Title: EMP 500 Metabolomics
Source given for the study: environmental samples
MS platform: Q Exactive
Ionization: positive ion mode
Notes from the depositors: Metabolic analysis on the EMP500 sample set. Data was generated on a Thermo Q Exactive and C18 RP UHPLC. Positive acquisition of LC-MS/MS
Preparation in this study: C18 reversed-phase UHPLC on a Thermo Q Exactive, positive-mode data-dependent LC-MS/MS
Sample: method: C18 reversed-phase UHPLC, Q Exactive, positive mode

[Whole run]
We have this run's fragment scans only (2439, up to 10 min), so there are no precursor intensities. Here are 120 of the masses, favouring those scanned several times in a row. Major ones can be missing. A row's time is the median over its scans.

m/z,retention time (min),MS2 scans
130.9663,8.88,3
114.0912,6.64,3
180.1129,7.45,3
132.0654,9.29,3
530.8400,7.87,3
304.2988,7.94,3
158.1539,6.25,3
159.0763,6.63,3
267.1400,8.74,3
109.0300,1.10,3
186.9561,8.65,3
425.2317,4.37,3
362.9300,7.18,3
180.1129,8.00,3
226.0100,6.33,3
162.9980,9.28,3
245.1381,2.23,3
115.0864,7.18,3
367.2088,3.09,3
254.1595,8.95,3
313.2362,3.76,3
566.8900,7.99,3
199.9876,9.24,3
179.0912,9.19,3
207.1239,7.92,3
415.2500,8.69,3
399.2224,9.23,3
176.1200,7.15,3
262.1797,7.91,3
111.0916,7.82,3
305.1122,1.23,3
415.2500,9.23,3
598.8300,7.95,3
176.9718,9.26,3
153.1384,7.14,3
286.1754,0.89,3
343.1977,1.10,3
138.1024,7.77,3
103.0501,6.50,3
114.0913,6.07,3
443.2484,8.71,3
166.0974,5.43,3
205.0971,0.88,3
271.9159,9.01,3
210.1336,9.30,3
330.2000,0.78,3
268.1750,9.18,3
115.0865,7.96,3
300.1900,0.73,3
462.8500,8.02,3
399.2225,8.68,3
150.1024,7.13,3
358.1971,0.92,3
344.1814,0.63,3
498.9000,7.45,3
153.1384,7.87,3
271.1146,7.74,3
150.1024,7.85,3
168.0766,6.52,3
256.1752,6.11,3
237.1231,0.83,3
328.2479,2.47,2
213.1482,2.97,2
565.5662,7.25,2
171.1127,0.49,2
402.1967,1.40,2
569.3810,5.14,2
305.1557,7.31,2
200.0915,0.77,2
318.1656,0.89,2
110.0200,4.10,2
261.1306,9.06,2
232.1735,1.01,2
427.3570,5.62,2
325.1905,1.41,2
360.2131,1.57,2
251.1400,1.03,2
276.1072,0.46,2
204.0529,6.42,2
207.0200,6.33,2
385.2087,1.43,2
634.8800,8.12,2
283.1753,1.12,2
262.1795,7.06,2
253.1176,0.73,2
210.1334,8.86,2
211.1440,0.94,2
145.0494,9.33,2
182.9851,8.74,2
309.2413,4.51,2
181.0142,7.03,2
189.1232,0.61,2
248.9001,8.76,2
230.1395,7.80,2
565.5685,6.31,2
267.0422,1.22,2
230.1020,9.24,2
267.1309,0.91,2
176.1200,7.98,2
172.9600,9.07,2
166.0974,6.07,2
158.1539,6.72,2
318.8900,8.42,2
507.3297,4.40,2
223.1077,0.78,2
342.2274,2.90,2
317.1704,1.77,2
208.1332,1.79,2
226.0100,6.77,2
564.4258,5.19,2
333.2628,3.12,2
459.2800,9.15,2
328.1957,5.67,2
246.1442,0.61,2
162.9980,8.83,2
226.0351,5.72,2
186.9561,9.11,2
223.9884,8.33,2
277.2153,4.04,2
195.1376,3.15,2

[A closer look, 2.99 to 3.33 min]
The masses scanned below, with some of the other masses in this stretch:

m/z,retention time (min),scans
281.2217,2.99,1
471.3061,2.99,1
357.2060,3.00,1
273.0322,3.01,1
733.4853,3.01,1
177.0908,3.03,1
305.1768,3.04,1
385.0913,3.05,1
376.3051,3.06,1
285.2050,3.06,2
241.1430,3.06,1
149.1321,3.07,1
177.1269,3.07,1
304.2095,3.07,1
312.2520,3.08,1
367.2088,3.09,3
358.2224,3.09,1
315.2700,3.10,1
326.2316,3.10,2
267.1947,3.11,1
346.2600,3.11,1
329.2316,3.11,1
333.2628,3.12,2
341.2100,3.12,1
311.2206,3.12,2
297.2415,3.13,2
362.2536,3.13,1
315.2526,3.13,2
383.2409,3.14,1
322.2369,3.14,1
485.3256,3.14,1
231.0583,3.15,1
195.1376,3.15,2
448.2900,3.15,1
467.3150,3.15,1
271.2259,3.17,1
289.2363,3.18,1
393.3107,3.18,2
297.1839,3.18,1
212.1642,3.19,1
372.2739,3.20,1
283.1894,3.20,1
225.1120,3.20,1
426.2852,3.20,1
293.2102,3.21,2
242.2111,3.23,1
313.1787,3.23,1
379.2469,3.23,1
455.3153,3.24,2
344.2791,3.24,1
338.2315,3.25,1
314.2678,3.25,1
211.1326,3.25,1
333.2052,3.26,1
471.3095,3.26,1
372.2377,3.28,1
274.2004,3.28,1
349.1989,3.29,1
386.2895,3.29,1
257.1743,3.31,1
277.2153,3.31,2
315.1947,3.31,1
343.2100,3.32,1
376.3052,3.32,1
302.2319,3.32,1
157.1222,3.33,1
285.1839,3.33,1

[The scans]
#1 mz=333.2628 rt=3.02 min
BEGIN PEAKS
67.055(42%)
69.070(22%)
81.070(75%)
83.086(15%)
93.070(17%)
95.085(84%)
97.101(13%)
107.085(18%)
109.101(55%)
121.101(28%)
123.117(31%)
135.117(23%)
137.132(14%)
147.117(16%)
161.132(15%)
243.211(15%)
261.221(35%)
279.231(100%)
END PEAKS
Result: C18H37O5+; most likely C18H36O5 as [M+H]+. No structure assigned. Likely class: Fatty Acyls.
Structure candidates for C18H36O5 [M+H]+, most likely first: CCCCCC(O)C(O)CC(O)CCCCCCCCC(=O)O (in silico), p=0.05; 9,10,13-trihydroxystearic acid, CCCCCC(O)CCC(O)C(O)CCCCCCCC(=O)O, p=0.04; 9,12,13-trihydroxyoctadecanoic acid, CCCCCC(O)C(O)CCC(O)CCCCCCCC(=O)O (in silico), p=0.03; something else, p=0.88
Peak assignments: 67.055 = C5H7+; 69.070 = C5H9+; 81.070 = C6H9+; 83.086 = C6H11+; 93.070 = C7H9+; 95.085 = C7H11+; 97.101 = C7H13+; 107.085 = C8H11+; 109.101 = C8H13+; 121.101 = C9H13+; 123.117 = C9H15+; 135.117 = C10H15+; 137.132 = C10H17+; 147.117 = C11H15+; 161.132 = C12H17+; 243.211 = C18H27+; 261.221 = C18H29O+; 279.231 = C18H31O2+ (loss of 3 H2O)

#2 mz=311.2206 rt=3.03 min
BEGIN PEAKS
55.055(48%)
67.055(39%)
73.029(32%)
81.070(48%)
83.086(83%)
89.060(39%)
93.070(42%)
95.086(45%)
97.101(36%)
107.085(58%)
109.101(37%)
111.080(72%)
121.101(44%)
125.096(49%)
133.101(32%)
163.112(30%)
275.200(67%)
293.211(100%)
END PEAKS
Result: Composition C18H31O4+; not identified further. Likely class: Fatty Acyls.
Peak assignments: 55.055 = C4H7+; 67.055 = C5H7+; 73.029 = C3H5O2+; 81.070 = C6H9+; 83.086 = C6H11+; 93.070 = C7H9+; 95.086 = C7H11+; 97.101 = C7H13+; 107.085 = C8H11+; 109.101 = C8H13+; 111.080 = C7H11O+; 121.101 = C9H13+ (loss of C9H18O4); 125.096 = C8H13O+ (loss of C10H18O3); 133.101 = C10H13+ (loss of C8H18O4); 163.112 = C11H15O+ (loss of C7H16O3); 275.200 = C18H27O2+ (loss of 2 H2O); 293.211 = C18H29O3+ (loss of H2O)

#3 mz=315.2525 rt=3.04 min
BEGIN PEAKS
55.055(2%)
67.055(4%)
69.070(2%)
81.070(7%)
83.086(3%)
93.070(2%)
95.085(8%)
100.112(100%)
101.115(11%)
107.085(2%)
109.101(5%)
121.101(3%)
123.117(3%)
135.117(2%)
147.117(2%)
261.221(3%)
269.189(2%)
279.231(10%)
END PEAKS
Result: Composition C18H35O4+; not identified further. A better scan would help confirm this. Some main peaks are unassigned, so the spectrum may be mixed.

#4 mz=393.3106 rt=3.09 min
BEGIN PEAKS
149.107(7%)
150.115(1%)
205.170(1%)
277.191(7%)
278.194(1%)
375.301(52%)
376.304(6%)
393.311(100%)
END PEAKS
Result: Composition C23H41N2O3+; not identified further.
Peak assignments: 149.107 = C9H13N2+; 277.191 = C16H25N2O2+ (loss of C7H16O); 375.301 = C23H39N2O2+ (loss of H2O); 393.311 = C23H41N2O3+ precursor

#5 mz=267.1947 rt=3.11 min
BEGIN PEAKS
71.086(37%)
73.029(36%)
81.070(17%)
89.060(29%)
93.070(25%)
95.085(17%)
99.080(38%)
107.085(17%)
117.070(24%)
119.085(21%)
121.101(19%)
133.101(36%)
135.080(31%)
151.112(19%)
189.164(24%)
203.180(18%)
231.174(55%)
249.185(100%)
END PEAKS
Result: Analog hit: FA 18:2;O | [M+H]+ | delta -30.0470 | -C2H6. 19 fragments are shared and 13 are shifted. Likely C16H26O3, observed as [M+H]+. Treat the relationship as a lead only.
Peak assignments: 71.086 = C5H11+ (loss of C11H16O3); 81.070 = C6H9+ (loss of C10H18O3); 93.070 = C7H9+ (loss of C9H18O3); 95.085 = C7H11+ (loss of C9H16O3); 99.080 = C6H11O+ (loss of C10H16O2); 107.085 = C8H11+ (loss of C8H16O3); 117.070 = C9H9+; 119.085 = C9H11+ (loss of C7H16O3); 121.101 = C9H13+ (loss of C7H14O3); 133.101 = C10H13+ (loss of C6H14O3); 135.080 = C9H11O+ (loss of C7H16O2); 151.112 = C10H15O+ (loss of C6H12O2); 203.180 = C15H23+ (loss of CH2O2 + H2O); 231.174 = C16H23O+ (loss of 2 H2O); 249.185 = C16H25O2+ (loss of H2O)

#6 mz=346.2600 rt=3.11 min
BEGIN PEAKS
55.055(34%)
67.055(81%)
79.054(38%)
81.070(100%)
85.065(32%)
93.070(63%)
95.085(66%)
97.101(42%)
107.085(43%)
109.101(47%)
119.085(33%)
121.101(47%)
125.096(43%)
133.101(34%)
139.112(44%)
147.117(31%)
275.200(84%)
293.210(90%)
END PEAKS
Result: C18H36NO5+; most likely C18H32O5 as [M+NH4]+. No structure assigned.
Peak assignments: 55.055 = C4H7+; 67.055 = C5H7+; 79.054 = C6H7+; 81.070 = C6H9+; 85.065 = C5H9O+; 93.070 = C7H9+; 95.085 = C7H11+; 97.101 = C7H13+; 107.085 = C8H11+; 109.101 = C8H13+; 119.085 = C9H11+; 121.101 = C9H13+; 125.096 = C8H13O+; 133.101 = C10H13+; 139.112 = C9H15O+; 147.117 = C11H15+; 275.200 = C18H27O2+; 293.210 = C18H29O3+ (loss of 2 H2O + NH3)

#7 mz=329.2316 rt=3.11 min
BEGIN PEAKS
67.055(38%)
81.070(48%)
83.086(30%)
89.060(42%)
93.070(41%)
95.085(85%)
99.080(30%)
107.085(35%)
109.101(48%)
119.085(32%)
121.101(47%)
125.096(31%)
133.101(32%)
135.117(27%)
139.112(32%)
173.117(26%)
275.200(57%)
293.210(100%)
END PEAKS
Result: Appears at about the same time as scan 6, and the two masses fit one molecule, C18H32O5, as [M+NH4]+ there and [M+H]+ here. So this ion is probably C18H33O5+.
Peak assignments: 67.055 = C5H7+; 81.070 = C6H9+; 83.086 = C6H11+; 93.070 = C7H9+; 95.085 = C7H11+; 107.085 = C8H11+; 109.101 = C8H13+; 119.085 = C9H11+; 121.101 = C9H13+; 125.096 = C8H13O+; 135.117 = C10H15+ (loss of C8H18O5); 139.112 = C9H15O+ (loss of C9H18O4); 275.200 = C18H27O2+ (loss of 3 H2O); 293.210 = C18H29O3+ (loss of 2 H2O)

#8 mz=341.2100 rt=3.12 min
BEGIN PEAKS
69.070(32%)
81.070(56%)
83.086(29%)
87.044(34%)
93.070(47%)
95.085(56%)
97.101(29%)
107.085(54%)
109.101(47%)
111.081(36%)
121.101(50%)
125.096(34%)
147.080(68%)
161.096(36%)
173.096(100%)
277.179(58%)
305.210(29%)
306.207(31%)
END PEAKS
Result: By mass alone: 125.096 C8H13O+, 121.101 C9H13+, 111.081 C7H11O+, 109.101 C8H13+, 107.085 C8H11+, 97.101 C7H13+, 95.085 C7H11+, 93.070 C7H9+, 87.044 C4H7O2+, 83.086 C6H11+, 81.070 C6H9+, 69.070 C5H9+. Formula: undetermined. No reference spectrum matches.

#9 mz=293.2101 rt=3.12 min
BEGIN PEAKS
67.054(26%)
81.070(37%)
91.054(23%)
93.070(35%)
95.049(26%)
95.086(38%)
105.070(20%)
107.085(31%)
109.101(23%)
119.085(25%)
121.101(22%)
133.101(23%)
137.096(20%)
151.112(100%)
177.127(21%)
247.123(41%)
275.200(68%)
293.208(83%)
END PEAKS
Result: Neutral losses: H2O to 275.200. By mass alone: 133.101 C10H13+, 121.101 C9H13+, 119.085 C9H11+, 109.101 C8H13+, 107.085 C8H11+, 105.070 C8H9+, 95.086 C7H11+, 93.070 C7H9+, 91.054 C7H7+, 81.070 C6H9+, 67.054 C5H7+. Formula: undetermined. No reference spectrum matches.

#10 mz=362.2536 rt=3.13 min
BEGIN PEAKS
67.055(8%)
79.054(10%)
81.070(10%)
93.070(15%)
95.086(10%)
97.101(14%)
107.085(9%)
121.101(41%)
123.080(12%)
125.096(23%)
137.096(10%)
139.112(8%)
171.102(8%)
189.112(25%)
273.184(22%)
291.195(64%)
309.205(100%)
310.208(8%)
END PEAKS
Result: C18H36NO6+; most likely C18H32O6 as [M+NH4]+. No structure assigned.
Peak assignments: 67.055 = C5H7+; 79.054 = C6H7+; 81.070 = C6H9+; 93.070 = C7H9+; 95.086 = C7H11+; 97.101 = C7H13+; 107.085 = C8H11+; 121.101 = C9H13+; 123.080 = C8H11O+; 125.096 = C8H13O+; 137.096 = C9H13O+; 139.112 = C9H15O+; 171.102 = C9H15O3+ (loss of C9H21NO3); 189.112 = C9H17O4+ (loss of C9H19NO2); 273.184 = C18H25O2+; 291.195 = C18H27O3+; 309.205 = C18H29O4+ (loss of 2 H2O + NH3)

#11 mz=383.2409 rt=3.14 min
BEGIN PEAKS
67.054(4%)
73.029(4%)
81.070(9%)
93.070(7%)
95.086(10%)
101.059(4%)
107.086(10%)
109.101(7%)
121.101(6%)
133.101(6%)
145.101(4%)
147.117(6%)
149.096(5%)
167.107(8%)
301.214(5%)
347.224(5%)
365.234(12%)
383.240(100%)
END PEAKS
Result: By mass alone: 149.096 C10H13O+, 147.117 C11H15+, 145.101 C11H13+, 133.101 C10H13+, 121.101 C9H13+, 109.101 C8H13+, 107.086 C8H11+, 95.086 C7H11+, 93.070 C7H9+, 81.070 C6H9+, 73.029 C3H5O2+, 67.054 C5H7+. Formula: undetermined. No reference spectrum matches.

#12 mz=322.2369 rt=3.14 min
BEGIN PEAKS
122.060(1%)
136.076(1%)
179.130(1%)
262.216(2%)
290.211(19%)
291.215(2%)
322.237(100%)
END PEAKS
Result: [M+H]+ of C19H31NO3; a weak lead is methyl 12-(5-hydroxy-6-methyl-2-pyridinyl)dodecanoate, COC(=O)CCCCCCCCCCCc1ccc(O)c(C)n1 or something close to it.
Structure candidates for C19H31NO3 [M+H]+, most likely first: methyl 12-(5-hydroxy-6-methyl-2-pyridinyl)dodecanoate, COC(=O)CCCCCCCCCCCc1ccc(O)c(C)n1, p=0.27; something else, p=0.73
Peak assignments: 262.216 = C17H28NO+ (loss of C2H4O2); 290.211 = C18H28NO2+ (loss of CH4O); 322.237 = C19H32NO3+ precursor

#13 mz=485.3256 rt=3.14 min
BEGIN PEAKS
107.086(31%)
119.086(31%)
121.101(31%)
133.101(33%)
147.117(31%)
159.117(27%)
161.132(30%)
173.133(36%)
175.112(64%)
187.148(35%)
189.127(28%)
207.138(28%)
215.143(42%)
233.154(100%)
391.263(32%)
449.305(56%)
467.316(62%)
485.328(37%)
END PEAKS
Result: Composition C30H45O5+; not identified further.
Peak assignments: 107.086 = C8H11+; 119.086 = C9H11+; 121.101 = C9H13+; 133.101 = C10H13+; 147.117 = C11H15+; 159.117 = C12H15+; 161.132 = C12H17+; 173.133 = C13H17+; 175.112 = C12H15O+; 187.148 = C14H19+; 189.127 = C13H17O+; 207.138 = C13H19O2+; 215.143 = C15H19O+; 233.154 = C15H21O2+; 391.263 = C27H35O2+; 449.305 = C30H41O3+ (loss of 2 H2O); 467.316 = C30H43O4+ (loss of H2O); 485.328 = C30H45O5+ precursor

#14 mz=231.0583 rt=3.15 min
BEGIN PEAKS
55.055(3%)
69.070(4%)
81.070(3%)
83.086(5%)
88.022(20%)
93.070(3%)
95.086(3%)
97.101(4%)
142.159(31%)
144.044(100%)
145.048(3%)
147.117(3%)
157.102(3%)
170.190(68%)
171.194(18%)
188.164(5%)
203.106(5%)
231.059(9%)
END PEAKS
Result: Tentative composition C12H11N2OS+.
Structure candidates for C12H10N2OS [M+H]+, most likely first: 3-(4,5-dihydro-1,3-thiazole-2-carbonyl)-1H-indole, O=C(C1=NCCS1)c1c[nH]c2ccccc12, p=0.13; something else, p=0.87
Peak assignments: 88.022 = C3H6NS+ (loss of C9H5NO); 144.044 = C9H6NO+ (loss of C3H5NS); 231.059 = C12H11N2OS+ precursor

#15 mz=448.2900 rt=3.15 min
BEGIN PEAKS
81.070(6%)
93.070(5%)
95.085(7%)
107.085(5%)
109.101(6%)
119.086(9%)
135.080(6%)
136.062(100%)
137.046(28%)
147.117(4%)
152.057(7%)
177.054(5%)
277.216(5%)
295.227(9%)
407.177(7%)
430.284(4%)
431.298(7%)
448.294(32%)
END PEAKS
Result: Tentative composition C22H42NO8+. This ion alone may not settle the call.

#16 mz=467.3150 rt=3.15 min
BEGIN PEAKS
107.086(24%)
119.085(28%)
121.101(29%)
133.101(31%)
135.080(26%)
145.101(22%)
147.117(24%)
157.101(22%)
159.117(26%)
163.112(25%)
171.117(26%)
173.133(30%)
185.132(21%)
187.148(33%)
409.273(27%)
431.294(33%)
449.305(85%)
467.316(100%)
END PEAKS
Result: Composition C30H43O4+; not identified further.
Peak assignments: 107.086 = C8H11+; 119.085 = C9H11+; 121.101 = C9H13+; 133.101 = C10H13+; 135.080 = C9H11O+; 145.101 = C11H13+; 147.117 = C11H15+; 157.101 = C12H13+; 159.117 = C12H15+; 163.112 = C11H15O+; 171.117 = C13H15+; 173.133 = C13H17+; 185.132 = C14H17+; 187.148 = C14H19+; 409.273 = C27H37O3+ (loss of C3H6O); 431.294 = C30H39O2+ (loss of 2 H2O); 449.305 = C30H41O3+ (loss of H2O); 467.316 = C30H43O4+ precursor

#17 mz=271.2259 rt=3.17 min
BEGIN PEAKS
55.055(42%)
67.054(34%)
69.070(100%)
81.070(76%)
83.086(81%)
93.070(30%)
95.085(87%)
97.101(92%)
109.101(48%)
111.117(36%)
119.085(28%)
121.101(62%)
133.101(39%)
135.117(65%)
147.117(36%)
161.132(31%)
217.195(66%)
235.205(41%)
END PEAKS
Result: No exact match. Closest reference: 16-hydroxypalmitic acid, O=C(O)CCCCCCCCCCCCCCCO ([M+H]+ 273.2424), shifted by -2.0157 (-H2). 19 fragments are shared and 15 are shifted. So [M+H]+ of C16H30O3. Likely change: two fewer hydrogens (one more ring or double bond). Treat the relationship as a lead only.
Peak assignments: 55.055 = C4H7+; 67.054 = C5H7+; 69.070 = C5H9+; 81.070 = C6H9+ (loss of C10H22O3); 83.086 = C6H11+ (loss of C10H20O3); 93.070 = C7H9+; 95.085 = C7H11+ (loss of C9H20O3); 97.101 = C7H13+ (loss of C9H18O3); 109.101 = C8H13+ (loss of C8H18O3); 111.117 = C8H15+ (loss of C8H16O3); 119.085 = C9H11+; 121.101 = C9H13+; 133.101 = C10H13+; 135.117 = C10H15+; 147.117 = C11H15+; 217.195 = C16H25+ (loss of 3 H2O); 235.205 = C16H27O+ (loss of 2 H2O)

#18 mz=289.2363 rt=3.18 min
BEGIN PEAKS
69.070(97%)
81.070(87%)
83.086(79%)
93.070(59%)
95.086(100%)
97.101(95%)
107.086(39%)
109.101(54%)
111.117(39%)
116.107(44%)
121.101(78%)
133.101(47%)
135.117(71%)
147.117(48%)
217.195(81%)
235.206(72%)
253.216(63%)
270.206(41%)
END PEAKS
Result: C16H33O4+; most likely C16H32O4 as [M+H]+. No structure assigned. Likely class: Fatty Acyls.
Structure candidates for C16H32O4 [M+H]+, most likely first: 10,16-dihydroxyhexadecanoic acid, O=C(O)CCCCCCCCC(O)CCCCCCO, p=0.13; 9,16-dihydroxy-palmitic acid, O=C(O)CCCCCCCC(O)CCCCCCCO, p=0.05; 11,16-dihydroxyhexadecanoic acid, O=C(O)CCCCCCCCCC(O)CCCCCO, p=0.03; something else, p=0.79
Peak assignments: 69.070 = C5H9+; 81.070 = C6H9+; 83.086 = C6H11+; 93.070 = C7H9+; 95.086 = C7H11+; 97.101 = C7H13+ (loss of C9H20O4); 107.086 = C8H11+; 109.101 = C8H13+; 111.117 = C8H15+ (loss of C8H18O4); 121.101 = C9H13+; 133.101 = C10H13+; 135.117 = C10H15+; 147.117 = C11H15+; 217.195 = C16H25+; 235.206 = C16H27O+ (loss of 3 H2O); 253.216 = C16H29O2+ (loss of 2 H2O)

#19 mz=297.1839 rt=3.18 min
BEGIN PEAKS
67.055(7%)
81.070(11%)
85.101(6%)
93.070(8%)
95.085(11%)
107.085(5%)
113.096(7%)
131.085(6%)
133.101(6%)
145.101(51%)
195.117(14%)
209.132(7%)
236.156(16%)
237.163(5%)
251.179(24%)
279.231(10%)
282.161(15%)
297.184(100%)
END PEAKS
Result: Composition C20H25O2+; not identified further. Likely class: Prenol lipids.
Peak assignments: 67.055 = C5H7+; 81.070 = C6H9+; 85.101 = C6H13+; 93.070 = C7H9+; 95.085 = C7H11+; 107.085 = C8H11+ (loss of C12H14O2); 113.096 = C7H13O+ (loss of C13H12O); 131.085 = C10H11+ (loss of C10H14O2); 133.101 = C10H13+ (loss of C10H12O2); 145.101 = C11H13+ (loss of C9H12O2); 195.117 = C15H15+ (loss of C5H10O2); 209.132 = C16H17+ (loss of C4H8O2); 236.156 = C18H20+•; 237.163 = C18H21+ (loss of C2H4O2); 251.179 = C19H23+ (loss of CH2O2); 282.161 = C19H22O2+•; 297.184 = C20H25O2+ precursor

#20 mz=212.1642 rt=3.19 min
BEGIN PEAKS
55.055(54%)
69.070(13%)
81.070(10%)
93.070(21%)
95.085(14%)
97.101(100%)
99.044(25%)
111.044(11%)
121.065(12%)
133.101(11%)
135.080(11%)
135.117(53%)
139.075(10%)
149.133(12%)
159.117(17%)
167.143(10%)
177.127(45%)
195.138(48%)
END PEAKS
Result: Composition C12H22NO2+; not identified further.
Peak assignments: 55.055 = C4H7+ (loss of C8H15NO2); 69.070 = C5H9+ (loss of C7H13NO2); 81.070 = C6H9+ (loss of C6H13NO2); 93.070 = C7H9+ (loss of C5H13NO2); 95.085 = C7H11+ (loss of C5H11NO2); 97.101 = C7H13+ (loss of C5H9NO2); 99.044 = C5H7O2+ (loss of C7H15N); 111.044 = C6H7O2+ (loss of C6H15N); 133.101 = C10H13+; 135.080 = C9H11O+; 135.117 = C10H15+ (loss of C2H7NO2); 139.075 = C8H11O2+ (loss of C4H11N); 149.133 = C11H17+ (loss of CH5NO2); 159.117 = C12H15+ (loss of 2 H2O + NH3); 167.143 = C11H19O+ (loss of CH3NO); 177.127 = C12H17O+ (loss of H2O + NH3); 195.138 = C12H19O2+ (loss of NH3)

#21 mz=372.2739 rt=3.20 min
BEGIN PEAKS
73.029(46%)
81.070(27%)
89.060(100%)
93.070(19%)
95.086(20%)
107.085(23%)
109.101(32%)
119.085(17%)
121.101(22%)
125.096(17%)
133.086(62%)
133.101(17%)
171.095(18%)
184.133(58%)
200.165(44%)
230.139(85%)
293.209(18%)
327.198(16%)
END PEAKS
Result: Composition C20H38NO5+; not identified further.
Peak assignments: 73.029 = C3H5O2+; 81.070 = C6H9+; 93.070 = C7H9+; 95.086 = C7H11+; 107.085 = C8H11+; 109.101 = C8H13+; 119.085 = C9H11+; 121.101 = C9H13+; 125.096 = C8H13O+; 133.101 = C10H13+; 184.133 = C10H18NO2+ (loss of C10H20O3); 200.165 = C11H22NO2+ (loss of C9H16O3); 230.139 = C11H20NO4+ (loss of C9H18O)

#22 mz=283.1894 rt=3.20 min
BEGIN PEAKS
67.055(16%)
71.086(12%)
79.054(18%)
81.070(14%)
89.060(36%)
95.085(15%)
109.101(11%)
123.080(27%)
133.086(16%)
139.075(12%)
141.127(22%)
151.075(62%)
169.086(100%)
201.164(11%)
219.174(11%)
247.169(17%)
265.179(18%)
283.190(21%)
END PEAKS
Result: C16H27O4+; most likely C16H26O4 as [M+H]+. No structure assigned.
Peak assignments: 67.055 = C5H7+; 71.086 = C5H11+; 79.054 = C6H7+; 81.070 = C6H9+; 95.085 = C7H11+ (loss of C9H16O4); 109.101 = C8H13+ (loss of C8H14O4); 123.080 = C8H11O+ (loss of C8H16O3); 139.075 = C8H11O2+ (loss of C8H16O2); 141.127 = C9H17O+ (loss of C7H10O3); 151.075 = C9H11O2+ (loss of C7H16O2); 169.086 = C9H13O3+ (loss of C7H14O); 201.164 = C15H21+; 219.174 = C15H23O+ (loss of CH2O2 + H2O); 247.169 = C16H23O2+ (loss of 2 H2O); 265.179 = C16H25O3+ (loss of H2O); 283.190 = C16H27O4+ precursor

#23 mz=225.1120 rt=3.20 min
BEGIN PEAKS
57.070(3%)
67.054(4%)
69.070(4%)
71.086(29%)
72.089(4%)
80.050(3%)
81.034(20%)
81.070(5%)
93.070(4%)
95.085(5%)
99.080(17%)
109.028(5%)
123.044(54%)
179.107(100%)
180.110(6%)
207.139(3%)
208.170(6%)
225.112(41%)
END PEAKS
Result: C12H17O4+; most likely C12H16O4 as [M+H]+. No structure assigned.
Peak assignments: 71.086 = C5H11+ (loss of C7H6O4); 81.034 = C5H5O+ (loss of C7H12O3); 81.070 = C6H9+ (loss of C6H8O4); 95.085 = C7H11+ (loss of C5H6O4); 99.080 = C6H11O+ (loss of C6H6O3); 109.028 = C6H5O2+ (loss of C6H12O2); 123.044 = C7H7O2+ (loss of C5H10O2); 179.107 = C11H15O2+ (loss of CH2O2); 225.112 = C12H17O4+ precursor

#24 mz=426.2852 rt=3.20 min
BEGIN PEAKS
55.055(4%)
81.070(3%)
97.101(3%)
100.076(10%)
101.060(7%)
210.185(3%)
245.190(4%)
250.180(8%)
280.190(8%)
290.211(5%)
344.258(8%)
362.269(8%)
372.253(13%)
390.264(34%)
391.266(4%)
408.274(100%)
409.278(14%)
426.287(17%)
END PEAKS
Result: C23H40NO6+; most likely C23H39NO6 as [M+H]+. No structure assigned.
Peak assignments: 100.076 = C5H10NO+; 101.060 = C5H9O2+; 250.180 = C15H24NO2+ (loss of C8H16O4); 280.190 = C16H26NO3+ (loss of C7H14O3); 290.211 = C18H28NO2+ (loss of C5H12O4); 344.258 = C22H34NO2+; 362.269 = C22H36NO3+ (loss of CH2O2 + H2O); 372.253 = C23H34NO3+ (loss of 3 H2O); 390.264 = C23H36NO4+ (loss of 2 H2O); 408.274 = C23H38NO5+ (loss of H2O); 426.287 = C23H40NO6+ precursor

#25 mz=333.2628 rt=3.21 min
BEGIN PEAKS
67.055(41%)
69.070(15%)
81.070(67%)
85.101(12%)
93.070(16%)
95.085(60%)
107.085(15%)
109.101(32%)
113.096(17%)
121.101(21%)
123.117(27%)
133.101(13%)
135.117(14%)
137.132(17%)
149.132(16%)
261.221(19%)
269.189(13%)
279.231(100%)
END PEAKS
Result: C18H37O5+; most likely C18H36O5 as [M+H]+. No structure assigned.
Structure candidates for C18H36O5 [M+H]+, most likely first: CCCCCC(O)C(O)CC(O)CCCCCCCCC(=O)O (in silico), p=0.05; 9,10,13-trihydroxystearic acid, CCCCCC(O)CCC(O)C(O)CCCCCCCC(=O)O, p=0.04; 9,12,13-trihydroxyoctadecanoic acid, CCCCCC(O)C(O)CCC(O)CCCCCCCC(=O)O (in silico), p=0.03; something else, p=0.88
Peak assignments: 67.055 = C5H7+; 69.070 = C5H9+; 81.070 = C6H9+; 85.101 = C6H13+; 93.070 = C7H9+; 95.085 = C7H11+; 107.085 = C8H11+; 109.101 = C8H13+; 113.096 = C7H13O+; 121.101 = C9H13+; 123.117 = C9H15+; 133.101 = C10H13+; 135.117 = C10H15+; 137.132 = C10H17+; 149.132 = C11H17+; 261.221 = C18H29O+; 279.231 = C18H31O2+ (loss of 3 H2O)

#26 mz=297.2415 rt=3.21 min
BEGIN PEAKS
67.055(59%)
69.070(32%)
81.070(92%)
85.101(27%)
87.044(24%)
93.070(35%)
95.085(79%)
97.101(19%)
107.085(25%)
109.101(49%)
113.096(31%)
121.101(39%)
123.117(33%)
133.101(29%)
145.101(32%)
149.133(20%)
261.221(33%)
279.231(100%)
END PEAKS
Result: Appears at about the same time as scan 1, and together they fit one molecule, C18H36O5, as [M+H]+ there and [M+H-2H2O]+ here. So this ion is probably C18H33O3+.
Peak assignments: 67.055 = C5H7+; 69.070 = C5H9+; 81.070 = C6H9+; 85.101 = C6H13+; 87.044 = C4H7O2+; 93.070 = C7H9+; 95.085 = C7H11+; 97.101 = C7H13+; 107.085 = C8H11+ (loss of C10H22O3); 109.101 = C8H13+ (loss of C10H20O3); 113.096 = C7H13O+ (loss of C11H20O2); 121.101 = C9H13+ (loss of C9H20O3); 123.117 = C9H15+ (loss of C9H18O3); 133.101 = C10H13+; 145.101 = C11H13+; 149.133 = C11H17+ (loss of C7H16O3); 261.221 = C18H29O+ (loss of 2 H2O); 279.231 = C18H31O2+ (loss of H2O)

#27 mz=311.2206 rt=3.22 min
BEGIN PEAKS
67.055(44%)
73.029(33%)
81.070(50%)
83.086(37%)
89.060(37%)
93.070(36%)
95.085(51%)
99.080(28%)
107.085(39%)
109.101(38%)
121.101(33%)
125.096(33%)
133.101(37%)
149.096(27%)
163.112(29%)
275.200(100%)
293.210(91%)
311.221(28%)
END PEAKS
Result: Elutes with scan 6, and the two masses fit one molecule, C18H32O5, as [M+NH4]+ there and [M+H-H2O]+ here. That would make the ion C18H31O4+.
Peak assignments: 67.055 = C5H7+; 73.029 = C3H5O2+; 81.070 = C6H9+; 83.086 = C6H11+; 93.070 = C7H9+; 95.085 = C7H11+; 99.080 = C6H11O+; 107.085 = C8H11+; 109.101 = C8H13+; 121.101 = C9H13+ (loss of C9H18O4); 125.096 = C8H13O+ (loss of C10H18O3); 133.101 = C10H13+ (loss of C8H18O4); 149.096 = C10H13O+ (loss of C8H18O3); 163.112 = C11H15O+ (loss of C7H16O3); 275.200 = C18H27O2+ (loss of 2 H2O); 293.210 = C18H29O3+ (loss of H2O); 311.221 = C18H31O4+ precursor

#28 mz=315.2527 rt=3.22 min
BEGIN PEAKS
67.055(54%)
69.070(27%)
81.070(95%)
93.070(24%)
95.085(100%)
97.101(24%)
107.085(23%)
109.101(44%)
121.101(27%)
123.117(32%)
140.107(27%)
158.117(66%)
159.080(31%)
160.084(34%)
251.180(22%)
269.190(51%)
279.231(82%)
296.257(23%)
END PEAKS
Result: C18H35O4+; most likely C18H34O4 as [M+H]+. No structure assigned.
Peak assignments: 67.055 = C5H7+; 69.070 = C5H9+; 81.070 = C6H9+; 93.070 = C7H9+; 95.085 = C7H11+; 97.101 = C7H13+; 107.085 = C8H11+; 109.101 = C8H13+; 121.101 = C9H13+; 123.117 = C9H15+ (loss of C9H20O4); 279.231 = C18H31O2+ (loss of 2 H2O)

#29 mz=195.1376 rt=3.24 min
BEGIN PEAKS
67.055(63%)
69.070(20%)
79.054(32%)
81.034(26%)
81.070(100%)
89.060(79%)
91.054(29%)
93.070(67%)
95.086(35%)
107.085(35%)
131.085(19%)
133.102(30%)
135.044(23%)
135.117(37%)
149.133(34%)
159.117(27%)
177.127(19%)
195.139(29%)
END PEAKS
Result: Composition C12H19O2+; not identified further.
Peak assignments: 67.055 = C5H7+ (loss of C7H12O2); 69.070 = C5H9+ (loss of C7H10O2); 79.054 = C6H7+ (loss of C6H12O2); 81.034 = C5H5O+ (loss of C7H14O); 81.070 = C6H9+ (loss of C6H10O2); 91.054 = C7H7+ (loss of C5H12O2); 93.070 = C7H9+ (loss of C5H10O2); 95.086 = C7H11+ (loss of C5H8O2); 107.085 = C8H11+ (loss of C4H8O2); 131.085 = C10H11+; 133.102 = C10H13+ (loss of C2H6O2); 135.117 = C10H15+ (loss of C2H4O2); 149.133 = C11H17+ (loss of CH2O2); 159.117 = C12H15+ (loss of 2 H2O); 177.127 = C12H17O+ (loss of H2O); 195.139 = C12H19O2+ precursor

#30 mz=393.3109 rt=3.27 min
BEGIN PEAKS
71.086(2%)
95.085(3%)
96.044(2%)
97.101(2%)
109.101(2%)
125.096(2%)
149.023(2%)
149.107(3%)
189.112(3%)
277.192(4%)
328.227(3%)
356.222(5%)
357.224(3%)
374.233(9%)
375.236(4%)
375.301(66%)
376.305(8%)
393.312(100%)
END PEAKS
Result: Composition C23H41N2O3+; not identified further.
Peak assignments: 149.107 = C9H13N2+; 277.192 = C16H25N2O2+ (loss of C7H16O); 375.301 = C23H39N2O2+ (loss of H2O); 393.312 = C23H41N2O3+ precursor

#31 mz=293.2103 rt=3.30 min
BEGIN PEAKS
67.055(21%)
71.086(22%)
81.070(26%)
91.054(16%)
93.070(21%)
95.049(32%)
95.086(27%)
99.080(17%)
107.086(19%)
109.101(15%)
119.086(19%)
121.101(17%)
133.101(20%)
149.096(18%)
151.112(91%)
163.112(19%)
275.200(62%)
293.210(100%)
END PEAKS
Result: Appears at about the same time as scan 17, and together they fit one molecule, C16H30O3, as [M+H]+ there and [M+Na]+ here. Without that clue: Composition C18H29O3+; not identified further.
Peak assignments: 67.055 = C5H7+; 71.086 = C5H11+; 81.070 = C6H9+; 91.054 = C7H7+; 93.070 = C7H9+; 95.049 = C6H7O+ (loss of C12H22O2); 95.086 = C7H11+ (loss of C11H18O3); 99.080 = C6H11O+ (loss of C12H18O2); 107.086 = C8H11+ (loss of C10H18O3); 109.101 = C8H13+ (loss of C10H16O3); 119.086 = C9H11+ (loss of C9H18O3); 121.101 = C9H13+ (loss of C9H16O3); 133.101 = C10H13+ (loss of C8H16O3); 149.096 = C10H13O+ (loss of C8H16O2); 151.112 = C10H15O+ (loss of C8H14O2); 163.112 = C11H15O+ (loss of C7H14O2); 275.200 = C18H27O2+ (loss of H2O); 293.210 = C18H29O3+ precursor

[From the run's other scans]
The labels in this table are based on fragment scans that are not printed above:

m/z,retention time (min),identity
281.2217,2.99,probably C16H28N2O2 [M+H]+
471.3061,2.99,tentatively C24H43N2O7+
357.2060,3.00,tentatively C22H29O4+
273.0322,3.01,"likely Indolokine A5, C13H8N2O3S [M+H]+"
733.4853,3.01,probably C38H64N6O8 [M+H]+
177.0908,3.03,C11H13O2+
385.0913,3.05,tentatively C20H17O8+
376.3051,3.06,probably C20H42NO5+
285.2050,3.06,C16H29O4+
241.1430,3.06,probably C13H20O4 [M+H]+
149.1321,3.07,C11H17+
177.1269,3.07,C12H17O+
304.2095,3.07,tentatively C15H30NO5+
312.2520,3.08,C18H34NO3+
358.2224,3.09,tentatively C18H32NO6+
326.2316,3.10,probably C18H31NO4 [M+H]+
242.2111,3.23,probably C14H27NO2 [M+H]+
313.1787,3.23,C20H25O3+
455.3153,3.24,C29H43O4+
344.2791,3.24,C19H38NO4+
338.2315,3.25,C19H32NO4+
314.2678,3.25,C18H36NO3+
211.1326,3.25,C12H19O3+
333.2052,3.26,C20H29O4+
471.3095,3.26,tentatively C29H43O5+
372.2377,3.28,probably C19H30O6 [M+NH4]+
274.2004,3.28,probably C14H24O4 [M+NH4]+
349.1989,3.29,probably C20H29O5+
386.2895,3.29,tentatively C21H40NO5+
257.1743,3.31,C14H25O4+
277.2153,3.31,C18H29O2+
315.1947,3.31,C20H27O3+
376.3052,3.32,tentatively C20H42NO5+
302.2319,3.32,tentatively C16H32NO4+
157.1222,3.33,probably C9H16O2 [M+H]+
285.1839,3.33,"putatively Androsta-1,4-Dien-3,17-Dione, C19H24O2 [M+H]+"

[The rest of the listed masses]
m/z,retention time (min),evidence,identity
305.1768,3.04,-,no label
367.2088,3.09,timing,probably [M+Na]+ of the molecule that gives 362.2536 (C18H32O6)
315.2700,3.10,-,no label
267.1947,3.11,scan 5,probably C16H26O3 [M+H]+
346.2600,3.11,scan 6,probably C18H32O5 [M+NH4]+
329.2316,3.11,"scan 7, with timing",probably [M+H]+ of the molecule that gives 346.2600 (C18H32O5)
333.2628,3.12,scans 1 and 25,probably C18H36O5 [M+H]+
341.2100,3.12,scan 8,no label
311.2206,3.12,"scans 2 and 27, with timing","C18H31O4+, though it may just be [M+Na]+ of the molecule that gives 289.2363 (C16H32O4)"
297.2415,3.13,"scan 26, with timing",probably [M+H-2H2O]+ of the molecule that gives 333.2628 (C18H36O5)
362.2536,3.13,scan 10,probably C18H32O6 [M+NH4]+
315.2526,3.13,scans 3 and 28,probably C18H34O4 [M+H]+
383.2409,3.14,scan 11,no label
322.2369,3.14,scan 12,"tentatively methyl 12-(5-hydroxy-6-methyl-2-pyridinyl)dodecanoate or an isomer, C19H31NO3 [M+H]+"
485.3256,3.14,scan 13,C30H45O5+
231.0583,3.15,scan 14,tentatively C12H11N2OS+
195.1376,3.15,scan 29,C12H19O2+
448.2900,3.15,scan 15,tentatively C22H42NO8+
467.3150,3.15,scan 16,C30H43O4+
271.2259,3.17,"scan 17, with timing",probably [M+H-H2O]+ of the molecule that gives 289.2363 (C16H32O4)
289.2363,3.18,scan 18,probably C16H32O4 [M+H]+
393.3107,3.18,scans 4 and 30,C23H41N2O3+
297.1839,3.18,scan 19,C20H25O2+
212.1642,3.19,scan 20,C12H22NO2+
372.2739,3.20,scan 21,C20H38NO5+
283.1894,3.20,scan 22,probably C16H26O4 [M+H]+
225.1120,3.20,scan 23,probably C12H16O4 [M+H]+
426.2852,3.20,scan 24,probably C23H39NO6 [M+H]+
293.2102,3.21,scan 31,C18H29O3+
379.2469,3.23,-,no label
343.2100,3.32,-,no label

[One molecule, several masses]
- At 3.11 min, 2 masses probably come from one molecule, C18H32O5: 346.2600 [M+NH4]+ and 329.2316 [M+H]+.
- At 3.12 min, 2 masses probably come from one molecule, C18H36O5: 333.2628 [M+H]+ and 297.2415 [M+H-2H2O]+.
- At 3.13 min, 2 masses probably come from one molecule, C18H32O6: 362.2536 [M+NH4]+ and 367.2088 [M+Na]+.
- At 3.18 min, 2 masses probably come from one molecule, C16H32O4: 289.2363 [M+H]+ and 271.2259 [M+H-H2O]+.